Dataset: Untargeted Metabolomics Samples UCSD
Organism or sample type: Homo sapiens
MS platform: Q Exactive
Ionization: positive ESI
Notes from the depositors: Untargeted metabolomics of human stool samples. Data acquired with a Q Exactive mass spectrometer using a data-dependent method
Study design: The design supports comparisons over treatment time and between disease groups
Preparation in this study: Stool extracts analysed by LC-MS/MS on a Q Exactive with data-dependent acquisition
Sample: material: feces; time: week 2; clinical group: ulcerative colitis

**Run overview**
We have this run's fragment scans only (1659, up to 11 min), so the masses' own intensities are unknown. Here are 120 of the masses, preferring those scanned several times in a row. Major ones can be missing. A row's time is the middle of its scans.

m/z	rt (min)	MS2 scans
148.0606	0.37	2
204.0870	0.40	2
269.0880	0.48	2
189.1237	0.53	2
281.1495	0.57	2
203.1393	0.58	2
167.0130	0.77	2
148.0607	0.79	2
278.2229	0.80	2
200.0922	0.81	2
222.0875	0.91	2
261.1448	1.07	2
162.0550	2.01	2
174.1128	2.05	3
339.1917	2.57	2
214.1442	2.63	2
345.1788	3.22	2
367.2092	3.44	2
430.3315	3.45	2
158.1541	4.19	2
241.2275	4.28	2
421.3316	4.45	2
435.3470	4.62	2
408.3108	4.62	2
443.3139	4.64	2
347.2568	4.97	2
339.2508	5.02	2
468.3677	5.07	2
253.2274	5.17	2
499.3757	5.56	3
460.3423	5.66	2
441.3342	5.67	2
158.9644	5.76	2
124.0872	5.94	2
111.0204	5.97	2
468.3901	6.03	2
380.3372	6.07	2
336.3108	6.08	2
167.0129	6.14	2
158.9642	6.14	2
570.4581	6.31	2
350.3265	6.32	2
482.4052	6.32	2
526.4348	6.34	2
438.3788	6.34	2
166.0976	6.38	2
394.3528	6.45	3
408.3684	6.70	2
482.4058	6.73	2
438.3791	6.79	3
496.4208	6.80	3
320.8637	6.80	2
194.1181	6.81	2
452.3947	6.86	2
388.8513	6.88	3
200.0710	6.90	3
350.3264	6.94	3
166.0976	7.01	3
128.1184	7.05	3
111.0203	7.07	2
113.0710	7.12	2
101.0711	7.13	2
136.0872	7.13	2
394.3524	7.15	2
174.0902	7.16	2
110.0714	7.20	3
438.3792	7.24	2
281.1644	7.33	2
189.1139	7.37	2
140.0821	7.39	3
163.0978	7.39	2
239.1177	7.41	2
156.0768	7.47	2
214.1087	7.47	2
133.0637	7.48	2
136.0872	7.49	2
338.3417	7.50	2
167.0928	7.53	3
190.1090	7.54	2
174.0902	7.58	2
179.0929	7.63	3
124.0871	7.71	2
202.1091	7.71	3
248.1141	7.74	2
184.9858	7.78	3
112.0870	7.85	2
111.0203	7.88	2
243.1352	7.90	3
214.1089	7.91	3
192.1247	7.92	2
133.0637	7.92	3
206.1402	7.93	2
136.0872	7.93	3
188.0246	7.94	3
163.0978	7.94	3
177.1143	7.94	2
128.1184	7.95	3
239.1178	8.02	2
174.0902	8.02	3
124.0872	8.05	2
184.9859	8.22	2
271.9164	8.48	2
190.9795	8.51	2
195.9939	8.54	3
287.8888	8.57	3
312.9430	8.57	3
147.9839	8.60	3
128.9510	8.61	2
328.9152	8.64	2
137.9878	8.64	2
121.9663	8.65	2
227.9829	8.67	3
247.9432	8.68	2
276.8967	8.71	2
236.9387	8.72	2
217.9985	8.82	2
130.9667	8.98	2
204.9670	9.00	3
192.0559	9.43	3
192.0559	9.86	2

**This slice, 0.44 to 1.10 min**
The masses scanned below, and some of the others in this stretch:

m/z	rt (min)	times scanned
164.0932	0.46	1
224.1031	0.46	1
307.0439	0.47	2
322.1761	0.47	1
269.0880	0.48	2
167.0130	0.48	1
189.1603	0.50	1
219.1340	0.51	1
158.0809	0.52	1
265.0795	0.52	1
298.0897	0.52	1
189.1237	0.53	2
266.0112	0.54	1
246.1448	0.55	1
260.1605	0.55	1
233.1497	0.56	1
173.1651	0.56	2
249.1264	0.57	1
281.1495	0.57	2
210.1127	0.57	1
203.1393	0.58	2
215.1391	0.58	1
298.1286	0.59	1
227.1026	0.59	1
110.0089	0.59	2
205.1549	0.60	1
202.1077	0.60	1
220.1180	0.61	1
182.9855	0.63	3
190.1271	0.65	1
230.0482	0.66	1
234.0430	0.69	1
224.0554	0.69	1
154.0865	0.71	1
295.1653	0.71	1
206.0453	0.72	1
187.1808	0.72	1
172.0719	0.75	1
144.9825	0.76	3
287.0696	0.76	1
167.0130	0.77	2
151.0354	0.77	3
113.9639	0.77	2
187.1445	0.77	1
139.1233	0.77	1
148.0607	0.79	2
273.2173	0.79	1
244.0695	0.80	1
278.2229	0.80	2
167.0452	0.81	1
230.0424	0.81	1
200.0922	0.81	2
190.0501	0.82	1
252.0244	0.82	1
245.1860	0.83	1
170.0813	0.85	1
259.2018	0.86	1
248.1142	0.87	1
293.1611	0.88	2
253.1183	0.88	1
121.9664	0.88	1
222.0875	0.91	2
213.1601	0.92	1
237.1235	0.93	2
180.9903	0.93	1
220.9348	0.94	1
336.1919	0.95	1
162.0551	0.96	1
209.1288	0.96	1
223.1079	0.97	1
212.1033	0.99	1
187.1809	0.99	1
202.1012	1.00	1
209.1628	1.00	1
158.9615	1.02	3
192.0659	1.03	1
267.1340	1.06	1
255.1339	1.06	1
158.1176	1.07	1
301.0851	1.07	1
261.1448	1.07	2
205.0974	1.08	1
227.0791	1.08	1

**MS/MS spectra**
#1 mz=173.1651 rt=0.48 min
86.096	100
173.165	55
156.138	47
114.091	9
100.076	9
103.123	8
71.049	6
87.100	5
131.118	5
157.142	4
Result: C9H21N2O+; most likely C9H20N2O as [M+H]+. No structure assigned. Likely class: Carboximidic acids and derivatives.
Possible structures for C9H20N2O [M+H]+ (probability):
- N-(5-aminopentyl)butanamide, CCCC(=O)NCCCCCN (in silico) (0.11)
- N-(5-aminopentyl)-2-methylpropanamide, CC(C)C(=O)NCCCCCN (0.05)
- something else (0.84)
Assigned peaks:
- 173.165 C9H21N2O+ precursor
- 156.138 C9H18NO+
- 131.118 C6H15N2O+
- 114.091 C6H12NO+
- 103.123 C5H15N2+
- 100.076 C5H10NO+
- 86.096 C5H12N+
- 71.049 C4H7O+

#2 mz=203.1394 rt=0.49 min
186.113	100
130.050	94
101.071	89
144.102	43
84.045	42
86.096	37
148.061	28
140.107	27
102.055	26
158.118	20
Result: C9H19N2O3+; most likely C9H18N2O3 as [M+H]+. No structure assigned. Likely class: Carboxylic acids and derivatives.
Possible structures for C9H18N2O3 [M+H]+ (probability):
- CCCCC(=O)NC(CCN)C(=O)O (in silico) (0.19)
- CC(C)CC(=O)NC(CCN)C(=O)O (in silico) (0.03)
- something else (0.78)
Assigned peaks:
- 186.113 C9H16NO3+
- 158.118 C8H16NO2+
- 144.102 C7H14NO2+
- 140.107 C8H14NO+
- 130.050 C5H8NO3+
- 102.055 C4H8NO2+
- 101.071 C4H9N2O+
- 86.096 C5H12N+
- 84.045 C4H6NO+

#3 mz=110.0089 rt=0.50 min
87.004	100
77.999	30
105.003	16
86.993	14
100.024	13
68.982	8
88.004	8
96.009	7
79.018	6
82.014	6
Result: Likely magnesium adduct ion: MgC3H4NO2+.

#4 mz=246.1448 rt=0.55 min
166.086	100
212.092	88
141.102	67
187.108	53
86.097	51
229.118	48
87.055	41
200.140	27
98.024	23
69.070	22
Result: C10H20N3O4+; most likely C10H19N3O4 as [M+H]+. No structure assigned. Likely class: Carboxylic acids and derivatives.
Possible structures for C10H19N3O4 [M+H]+ (probability):
- Asparaginyl-Isoleucine, CCC(C)C(NC(=O)C(N)CC(N)=O)C(=O)O (0.18)
- Asn-Leu, CC(C)CC(NC(=O)C(N)CC(N)=O)C(=O)O (0.04)
- something else (0.78)
Assigned peaks:
- 229.118 C10H17N2O4+
- 200.140 C9H18N3O2+
- 187.108 C8H15N2O3+
- 166.086 C9H12NO2+
- 141.102 C7H13N2O+
- 98.024 C4H4NO2+
- 87.055 C3H7N2O+
- 86.097 C5H12N+
- 69.070 C5H9+

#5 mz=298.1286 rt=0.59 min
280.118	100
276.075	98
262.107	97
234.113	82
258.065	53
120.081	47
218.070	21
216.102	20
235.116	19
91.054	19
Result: C14H20NO6+; most likely C14H19NO6 as [M+H]+. No structure assigned. Likely class: Carboxylic acids and derivatives.
Possible structures for C14H19NO6 [M+H]+ (probability):
- O=C(O)C(Cc1ccccc1)NCC1(O)OCC(O)C1O (0.24)
- O=C(O)C(Cc1ccccc1)NCC(=O)C(O)C(O)CO (0.19)
- something else (0.57)
Assigned peaks:
- 280.118 C14H18NO5+
- 262.107 C14H16NO4+
- 234.113 C13H16NO3+
- 216.102 C13H14NO2+
- 120.081 C8H10N+
- 91.054 C7H7+

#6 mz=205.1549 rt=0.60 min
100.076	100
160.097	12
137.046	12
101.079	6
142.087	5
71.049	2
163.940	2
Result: Composition C9H21N2O3+; not identified further.
Assigned peaks:
- 160.097 C7H14NO3+
- 142.087 C7H12NO2+
- 100.076 C5H10NO+

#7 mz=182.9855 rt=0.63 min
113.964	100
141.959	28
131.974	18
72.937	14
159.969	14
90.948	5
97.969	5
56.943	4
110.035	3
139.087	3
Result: Likely inorganic or metal-containing ion.

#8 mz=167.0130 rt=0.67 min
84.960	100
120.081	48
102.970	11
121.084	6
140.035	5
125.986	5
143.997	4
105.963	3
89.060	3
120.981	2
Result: Likely calcium adduct ion: CaC5H7N2O2+.

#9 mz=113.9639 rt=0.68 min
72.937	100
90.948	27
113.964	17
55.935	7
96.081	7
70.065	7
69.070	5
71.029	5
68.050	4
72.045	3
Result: Likely iron adduct ion: FeC2H4NO+.

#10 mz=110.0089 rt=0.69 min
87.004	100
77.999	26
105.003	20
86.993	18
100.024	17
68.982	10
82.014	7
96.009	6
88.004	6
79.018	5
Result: Likely magnesium adduct ion: MgC3H4NO2+.

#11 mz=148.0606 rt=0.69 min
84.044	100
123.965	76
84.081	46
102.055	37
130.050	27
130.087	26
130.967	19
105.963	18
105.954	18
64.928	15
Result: Likely glutamic acid, NC(CCC(=O)O)C(=O)O or a close isomer (C5H9NO4, [M+H]+).

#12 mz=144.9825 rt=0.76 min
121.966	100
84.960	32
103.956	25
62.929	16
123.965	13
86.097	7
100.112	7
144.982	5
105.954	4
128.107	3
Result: Likely inorganic or metal-containing ion.

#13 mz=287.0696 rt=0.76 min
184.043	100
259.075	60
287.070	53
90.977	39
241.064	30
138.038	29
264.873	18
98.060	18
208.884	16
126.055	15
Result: C11H15N2O5S+; most likely C11H14N2O5S as [M+H]+. No structure assigned. Likely class: Carboxylic acids and derivatives.
Assigned peaks:
- 287.070 C11H15N2O5S+ precursor
- 259.075 C10H15N2O4S+
- 241.064 C10H13N2O3S+
- 184.043 C8H10NO2S+
- 138.038 C7H8NS+
- 126.055 C6H8NO2+
- 98.060 C5H8NO+

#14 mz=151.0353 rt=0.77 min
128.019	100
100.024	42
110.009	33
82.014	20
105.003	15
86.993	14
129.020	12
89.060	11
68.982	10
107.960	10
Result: Likely magnesium adduct ion: MgC5H7N2O2+.

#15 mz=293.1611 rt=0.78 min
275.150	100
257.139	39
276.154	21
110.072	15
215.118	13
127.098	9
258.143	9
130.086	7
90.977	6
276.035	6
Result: Tentative formulas, best first: C14H21N4O3+, score 0.89. If right, neutral C14H20N4O3, [M+H]+. If C14H21N4O3+: peaks explained: 275.150 C14H19N4O2+, 257.139 C14H17N4O+, 215.118 C13H15N2O+, 130.086 C6H12NO2+, 127.098 C5H11N4+, 110.072 C5H8N3+. Losses from the precursor: H2O to 275.150, 2 H2O to 257.139.

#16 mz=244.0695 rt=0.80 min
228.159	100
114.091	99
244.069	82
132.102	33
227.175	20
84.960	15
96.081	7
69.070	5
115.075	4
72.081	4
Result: Composition C10H11N3NaO3+; not identified further. This ion alone may not settle the call. Some main peaks are unassigned, so the spectrum may be mixed.

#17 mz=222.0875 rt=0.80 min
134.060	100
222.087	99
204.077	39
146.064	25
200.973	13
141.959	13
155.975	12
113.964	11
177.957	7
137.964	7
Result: Best ion formula, uncertain: C10H12N3O3+. The call may need more than this one scan.
Possible structures for C10H11N3O3 [M+H]+ (probability):
- phorbatopsin B, NC1=NC(=O)C(C(O)c2ccc(O)cc2)N1 (0.12)
- something else (0.88)
Assigned peaks:
- 222.087 C10H12N3O3+ precursor
- 204.077 C10H10N3O2+
- 134.060 C8H8NO+

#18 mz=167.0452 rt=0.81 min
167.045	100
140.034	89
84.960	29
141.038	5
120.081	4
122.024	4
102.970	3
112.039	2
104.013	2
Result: C7H7N2O3+; most likely C7H6N2O3 as [M+H]+. No structure assigned. Likely class: Pyridines and derivatives.
Possible structures for C7H6N2O3 [M+H]+ (probability):
- 6-carbamoylpyridine-2-carboxylic acid, NC(=O)c1cccc(C(=O)O)n1 (0.12)
- 2-carbamoylpyridine-4-carboxylic acid, NC(=O)c1cc(C(=O)O)ccn1 (0.08)
- something else (0.80)
Assigned peaks:
- 167.045 C7H7N2O3+ precursor
- 140.034 C6H6NO3+
- 122.024 C6H4NO2+

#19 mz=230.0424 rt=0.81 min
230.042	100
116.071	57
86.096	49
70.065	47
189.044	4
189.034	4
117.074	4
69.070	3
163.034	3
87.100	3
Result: Composition C10H9NNaO4+; not identified further. This ion alone may not settle the call.

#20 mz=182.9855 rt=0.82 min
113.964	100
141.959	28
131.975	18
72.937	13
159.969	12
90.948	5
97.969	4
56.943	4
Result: Likely inorganic or metal-containing ion.

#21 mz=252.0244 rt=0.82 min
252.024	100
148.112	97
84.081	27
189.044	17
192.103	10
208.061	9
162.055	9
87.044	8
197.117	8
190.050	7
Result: No confident match or formula.

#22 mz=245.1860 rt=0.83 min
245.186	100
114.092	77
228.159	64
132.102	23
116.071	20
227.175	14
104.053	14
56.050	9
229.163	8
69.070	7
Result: C12H25N2O3+; most likely C12H24N2O3 as [M+H]+. No structure assigned.
Assigned peaks:
- 245.186 C12H25N2O3+ precursor
- 228.159 C12H22NO3+
- 227.175 C12H23N2O2+
- 132.102 C6H14NO2+
- 116.071 C5H10NO2+
- 114.092 C6H12NO+
- 69.070 C5H9+
- 56.050 C3H6N+

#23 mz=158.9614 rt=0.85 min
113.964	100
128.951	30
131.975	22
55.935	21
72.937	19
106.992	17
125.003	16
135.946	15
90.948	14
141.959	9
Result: Likely salt cluster ion.

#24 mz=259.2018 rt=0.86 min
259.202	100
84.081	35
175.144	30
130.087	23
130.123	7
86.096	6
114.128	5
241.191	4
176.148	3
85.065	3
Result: C13H27N2O3+; most likely C13H26N2O3 as [M+H]+. No structure assigned.
Possible structures for C13H26N2O3 [M+H]+ (probability):
- 6-(dimethylamino)-2-(pentanoylamino)hexanoic acid, CCCCC(=O)NC(CCCCN(C)C)C(=O)O (0.28)
- something else (0.72)
Assigned peaks:
- 259.202 C13H27N2O3+ precursor
- 241.191 C13H25N2O2+
- 175.144 C8H19N2O2+
- 130.123 C7H16NO+
- 130.087 C6H12NO2+
- 114.128 C7H16N+
- 86.096 C5H12N+
- 85.065 C5H9O+
- 84.081 C5H10N+

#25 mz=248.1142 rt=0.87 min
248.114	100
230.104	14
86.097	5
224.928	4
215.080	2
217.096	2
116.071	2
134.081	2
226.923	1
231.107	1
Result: Best ion formula, uncertain: C10H19N2O3S+. The selected precursor is its M+1 isotope peak.

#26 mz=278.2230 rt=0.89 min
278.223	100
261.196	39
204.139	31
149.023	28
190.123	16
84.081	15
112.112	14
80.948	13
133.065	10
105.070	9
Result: C16H28N3O+; most likely C16H27N3O as [M+H]+. No structure assigned. This scan alone may not settle the call.
Possible structures for C16H27N3O [M+H]+ (probability):
- NCCCCNCCCNC(=O)CCc1ccccc1 (in silico) (0.11)
- CCc1ccc(C(=O)NCCCNCCCCN)cc1 (in silico) (0.04)
- something else (0.85)
Assigned peaks:
- 278.223 C16H28N3O+ precursor
- 261.196 C16H25N2O+
- 204.139 C13H18NO+
- 190.123 C12H16NO+
- 133.065 C9H9O+
- 112.112 C7H14N+
- 105.070 C8H9+
- 84.081 C5H10N+

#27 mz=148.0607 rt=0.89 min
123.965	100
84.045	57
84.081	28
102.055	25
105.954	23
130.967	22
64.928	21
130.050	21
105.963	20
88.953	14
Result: Composition C5H10NO4+; not identified further. Some main peaks are unassigned, so the spectrum may be mixed.

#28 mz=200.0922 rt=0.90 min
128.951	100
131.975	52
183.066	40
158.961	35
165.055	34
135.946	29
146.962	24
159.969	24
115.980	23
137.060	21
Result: Best ion formula, uncertain: C9H14NO4+. Some main peaks are unassigned, so the spectrum may be mixed.

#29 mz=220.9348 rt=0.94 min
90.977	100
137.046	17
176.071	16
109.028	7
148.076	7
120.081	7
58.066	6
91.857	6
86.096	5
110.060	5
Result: Unassigned.

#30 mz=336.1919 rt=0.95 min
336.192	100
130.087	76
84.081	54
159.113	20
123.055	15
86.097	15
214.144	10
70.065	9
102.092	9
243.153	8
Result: C17H26N3O4+; most likely C17H25N3O4 as [M+H]+. No structure assigned.
Assigned peaks:
- 336.192 C17H26N3O4+ precursor
- 214.144 C11H20NO3+
- 159.113 C7H15N2O2+
- 130.087 C6H12NO2+
- 123.055 C6H7N2O+
- 102.092 C5H12NO+
- 86.097 C5H12N+
- 84.081 C5H10N+
- 70.065 C4H8N+

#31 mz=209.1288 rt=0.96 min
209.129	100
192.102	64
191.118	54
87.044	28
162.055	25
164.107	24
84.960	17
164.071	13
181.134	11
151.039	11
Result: Composition C11H17N2O2+; not identified further.
Assigned peaks:
- 209.129 C11H17N2O2+ precursor
- 192.102 C11H14NO2+
- 191.118 C11H15N2O+
- 181.134 C10H17N2O+
- 164.107 C10H14NO+
- 164.071 C9H10NO2+
- 87.044 C4H7O2+

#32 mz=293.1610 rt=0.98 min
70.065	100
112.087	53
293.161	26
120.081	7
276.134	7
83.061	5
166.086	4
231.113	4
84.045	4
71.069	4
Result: Best ion formula, uncertain: C14H21N4O3+.
Assigned peaks:
- 293.161 C14H21N4O3+ precursor
- 276.134 C14H18N3O3+
- 166.086 C9H12NO2+
- 120.081 C8H10N+
- 112.087 C5H10N3+
- 83.061 C4H7N2+
- 70.065 C4H8N+

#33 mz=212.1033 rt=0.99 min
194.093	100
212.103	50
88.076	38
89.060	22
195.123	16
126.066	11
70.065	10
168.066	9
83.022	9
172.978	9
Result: Best ion formula, uncertain: C9H14N3O3+.
Assigned peaks:
- 212.103 C9H14N3O3+ precursor
- 194.093 C9H12N3O2+
- 168.066 C8H10NO3+
- 126.066 C5H8N3O+
- 89.060 C4H9O2+
- 88.076 C4H10NO+
- 70.065 C4H8N+

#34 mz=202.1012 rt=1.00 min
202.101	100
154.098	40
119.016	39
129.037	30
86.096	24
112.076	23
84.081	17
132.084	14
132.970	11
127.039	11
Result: Losses from the precursor: CH4S to 154.098. Fragments with one fitting formula: 154.098 C7H12N3O+, 112.076 C6H10NO+, 86.096 C5H12N+, 84.081 C5H10N+. Often a marker: 86.096 (leucine or isoleucine immonium), 84.081 (lysine or pipecolate immonium); isomers are possible.

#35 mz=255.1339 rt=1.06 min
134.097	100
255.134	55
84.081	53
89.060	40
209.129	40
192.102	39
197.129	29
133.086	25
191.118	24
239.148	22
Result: Composition C12H19N2O4+; not identified further. Likely class: Carboxylic acids and derivatives.
Assigned peaks:
- 255.134 C12H19N2O4+ precursor
- 209.129 C11H17N2O2+
- 197.129 C10H17N2O2+
- 192.102 C11H14NO2+
- 191.118 C11H15N2O+
- 134.097 C9H12N+
- 133.086 C6H13O3+
- 89.060 C4H9O2+
- 84.081 C5H10N+

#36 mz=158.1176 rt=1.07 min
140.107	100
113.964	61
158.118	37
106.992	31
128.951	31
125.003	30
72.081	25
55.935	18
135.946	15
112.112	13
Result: Composition C8H16NO2+; not identified further. Some main peaks are unassigned, so the spectrum may be mixed.

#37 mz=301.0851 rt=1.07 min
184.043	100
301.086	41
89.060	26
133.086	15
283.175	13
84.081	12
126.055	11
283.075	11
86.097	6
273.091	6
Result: C12H17N2O5S+; most likely C12H16N2O5S as [M+H]+. No structure assigned.
Assigned peaks:
- 301.086 C12H17N2O5S+ precursor
- 283.075 C12H15N2O4S+
- 273.091 C11H17N2O4S+
- 184.043 C8H10NO2S+
- 133.086 C6H13O3+
- 126.055 C6H8NO2+
- 89.060 C4H9O2+
- 86.097 C5H12N+
- 84.081 C5H10N+

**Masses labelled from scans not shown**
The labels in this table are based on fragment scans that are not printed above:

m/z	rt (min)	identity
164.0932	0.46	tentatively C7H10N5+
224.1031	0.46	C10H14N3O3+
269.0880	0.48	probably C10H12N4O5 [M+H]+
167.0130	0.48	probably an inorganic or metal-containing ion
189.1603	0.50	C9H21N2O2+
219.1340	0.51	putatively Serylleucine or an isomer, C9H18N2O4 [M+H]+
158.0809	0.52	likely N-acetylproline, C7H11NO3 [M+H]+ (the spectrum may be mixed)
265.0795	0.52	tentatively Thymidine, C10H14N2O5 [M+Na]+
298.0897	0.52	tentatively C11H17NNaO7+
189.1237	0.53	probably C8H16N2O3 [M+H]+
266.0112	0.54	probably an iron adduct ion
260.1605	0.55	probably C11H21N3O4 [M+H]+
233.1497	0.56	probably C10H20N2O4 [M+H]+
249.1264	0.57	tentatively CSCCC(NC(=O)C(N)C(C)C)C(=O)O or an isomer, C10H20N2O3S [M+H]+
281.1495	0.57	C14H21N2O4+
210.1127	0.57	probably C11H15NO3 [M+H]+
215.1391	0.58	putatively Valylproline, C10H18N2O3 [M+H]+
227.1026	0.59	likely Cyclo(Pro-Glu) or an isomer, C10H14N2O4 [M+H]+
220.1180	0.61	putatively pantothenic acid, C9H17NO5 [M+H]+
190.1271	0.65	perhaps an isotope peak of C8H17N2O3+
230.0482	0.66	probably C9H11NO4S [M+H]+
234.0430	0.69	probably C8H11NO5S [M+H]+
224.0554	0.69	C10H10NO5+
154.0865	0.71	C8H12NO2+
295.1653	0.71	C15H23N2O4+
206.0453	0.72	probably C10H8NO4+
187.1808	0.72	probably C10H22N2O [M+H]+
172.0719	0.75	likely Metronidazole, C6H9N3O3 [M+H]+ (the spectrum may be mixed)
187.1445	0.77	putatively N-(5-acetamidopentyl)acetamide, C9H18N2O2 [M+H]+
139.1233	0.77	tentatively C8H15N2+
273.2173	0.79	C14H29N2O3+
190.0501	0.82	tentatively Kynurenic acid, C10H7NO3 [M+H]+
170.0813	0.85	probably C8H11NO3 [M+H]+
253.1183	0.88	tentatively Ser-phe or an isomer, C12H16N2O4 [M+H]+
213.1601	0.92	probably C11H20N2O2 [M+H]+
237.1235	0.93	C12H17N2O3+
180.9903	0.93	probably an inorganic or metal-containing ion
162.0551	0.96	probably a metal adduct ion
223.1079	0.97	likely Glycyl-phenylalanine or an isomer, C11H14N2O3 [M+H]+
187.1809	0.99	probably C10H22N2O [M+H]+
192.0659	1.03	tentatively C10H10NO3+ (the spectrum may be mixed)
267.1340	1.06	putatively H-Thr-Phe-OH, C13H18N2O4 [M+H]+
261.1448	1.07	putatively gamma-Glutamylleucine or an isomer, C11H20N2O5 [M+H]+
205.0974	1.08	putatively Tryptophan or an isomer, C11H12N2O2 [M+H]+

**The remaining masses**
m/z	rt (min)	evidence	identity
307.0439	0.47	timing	probably [M+K]+ of the molecule that gives 269.0880 (C10H12N4O5)
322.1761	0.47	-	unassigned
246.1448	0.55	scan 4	probably C10H19N3O4 [M+H]+
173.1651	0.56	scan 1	probably C9H20N2O [M+H]+
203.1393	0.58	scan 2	probably C9H18N2O3 [M+H]+
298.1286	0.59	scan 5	probably C14H19NO6 [M+H]+
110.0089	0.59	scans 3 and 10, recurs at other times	probably a magnesium adduct ion (perhaps background, or a peak's tail)
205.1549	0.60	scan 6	C9H21N2O3+
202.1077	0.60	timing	probably [M+H-H2O]+ of the molecule that gives 220.1180 (putatively pantothenic acid)
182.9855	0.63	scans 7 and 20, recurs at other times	probably an inorganic or metal-containing ion (perhaps background, or a peak's tail)
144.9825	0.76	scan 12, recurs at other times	probably an inorganic or metal-containing ion (perhaps background, or a peak's tail)
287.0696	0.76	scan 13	probably C11H14N2O5S [M+H]+
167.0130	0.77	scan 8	probably a calcium adduct ion
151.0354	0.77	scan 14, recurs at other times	probably a magnesium adduct ion (perhaps background, or a peak's tail)
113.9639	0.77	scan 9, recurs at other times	probably an iron adduct ion (perhaps background, or a peak's tail)
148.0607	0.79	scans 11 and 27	likely glutamic acid or an isomer, C5H9NO4 [M+H]+
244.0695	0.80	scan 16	probably C10H11N3NaO3+ (the spectrum may be mixed)
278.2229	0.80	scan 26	probably C16H27N3O [M+H]+
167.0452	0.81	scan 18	probably C7H6N2O3 [M+H]+
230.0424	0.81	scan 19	probably C10H9NNaO4+
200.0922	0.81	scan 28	tentatively C9H14NO4+ (the spectrum may be mixed)
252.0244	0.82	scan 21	unassigned
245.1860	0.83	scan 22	probably C12H24N2O3 [M+H]+
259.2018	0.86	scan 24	probably C13H26N2O3 [M+H]+
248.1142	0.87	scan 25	perhaps an isotope peak of C10H19N2O3S+
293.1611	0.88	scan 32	tentatively C14H21N4O3+
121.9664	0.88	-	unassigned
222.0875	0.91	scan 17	tentatively C10H12N3O3+
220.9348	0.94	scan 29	unassigned
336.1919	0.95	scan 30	probably C17H25N3O4 [M+H]+
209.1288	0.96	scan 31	C11H17N2O2+
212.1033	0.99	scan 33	tentatively C9H14N3O3+
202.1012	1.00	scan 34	unassigned
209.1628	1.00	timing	probably [M+Na]+ of the molecule that gives 187.1809 (C10H22N2O)
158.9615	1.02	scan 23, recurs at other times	probably a salt cluster ion (perhaps background, or a peak's tail)
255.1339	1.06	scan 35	C12H19N2O4+
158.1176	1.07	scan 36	probably C8H16NO2+ (the spectrum may be mixed)
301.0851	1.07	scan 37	probably C12H16N2O5S [M+H]+
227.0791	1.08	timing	probably [M+Na]+ of the molecule that gives 205.0974 (putatively Tryptophan or an isomer)

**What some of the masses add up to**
- At 0.48 min, 2 masses probably come from one molecule, C10H12N4O5: 269.0880 [M+H]+ and 307.0439 [M+K]+.
- At 0.61 min, 2 masses probably come from one molecule, putatively pantothenic acid (C9H17NO5): 220.1180 [M+H]+ and 202.1077 [M+H-H2O]+.
- At 0.99 min, 2 masses probably come from one molecule, C10H22N2O: 187.1809 [M+H]+ and 209.1628 [M+Na]+.
- At 1.08 min, 2 masses probably come from one molecule, putatively Tryptophan or an isomer (C11H12N2O2): 205.0974 [M+H]+ and 227.0791 [M+Na]+.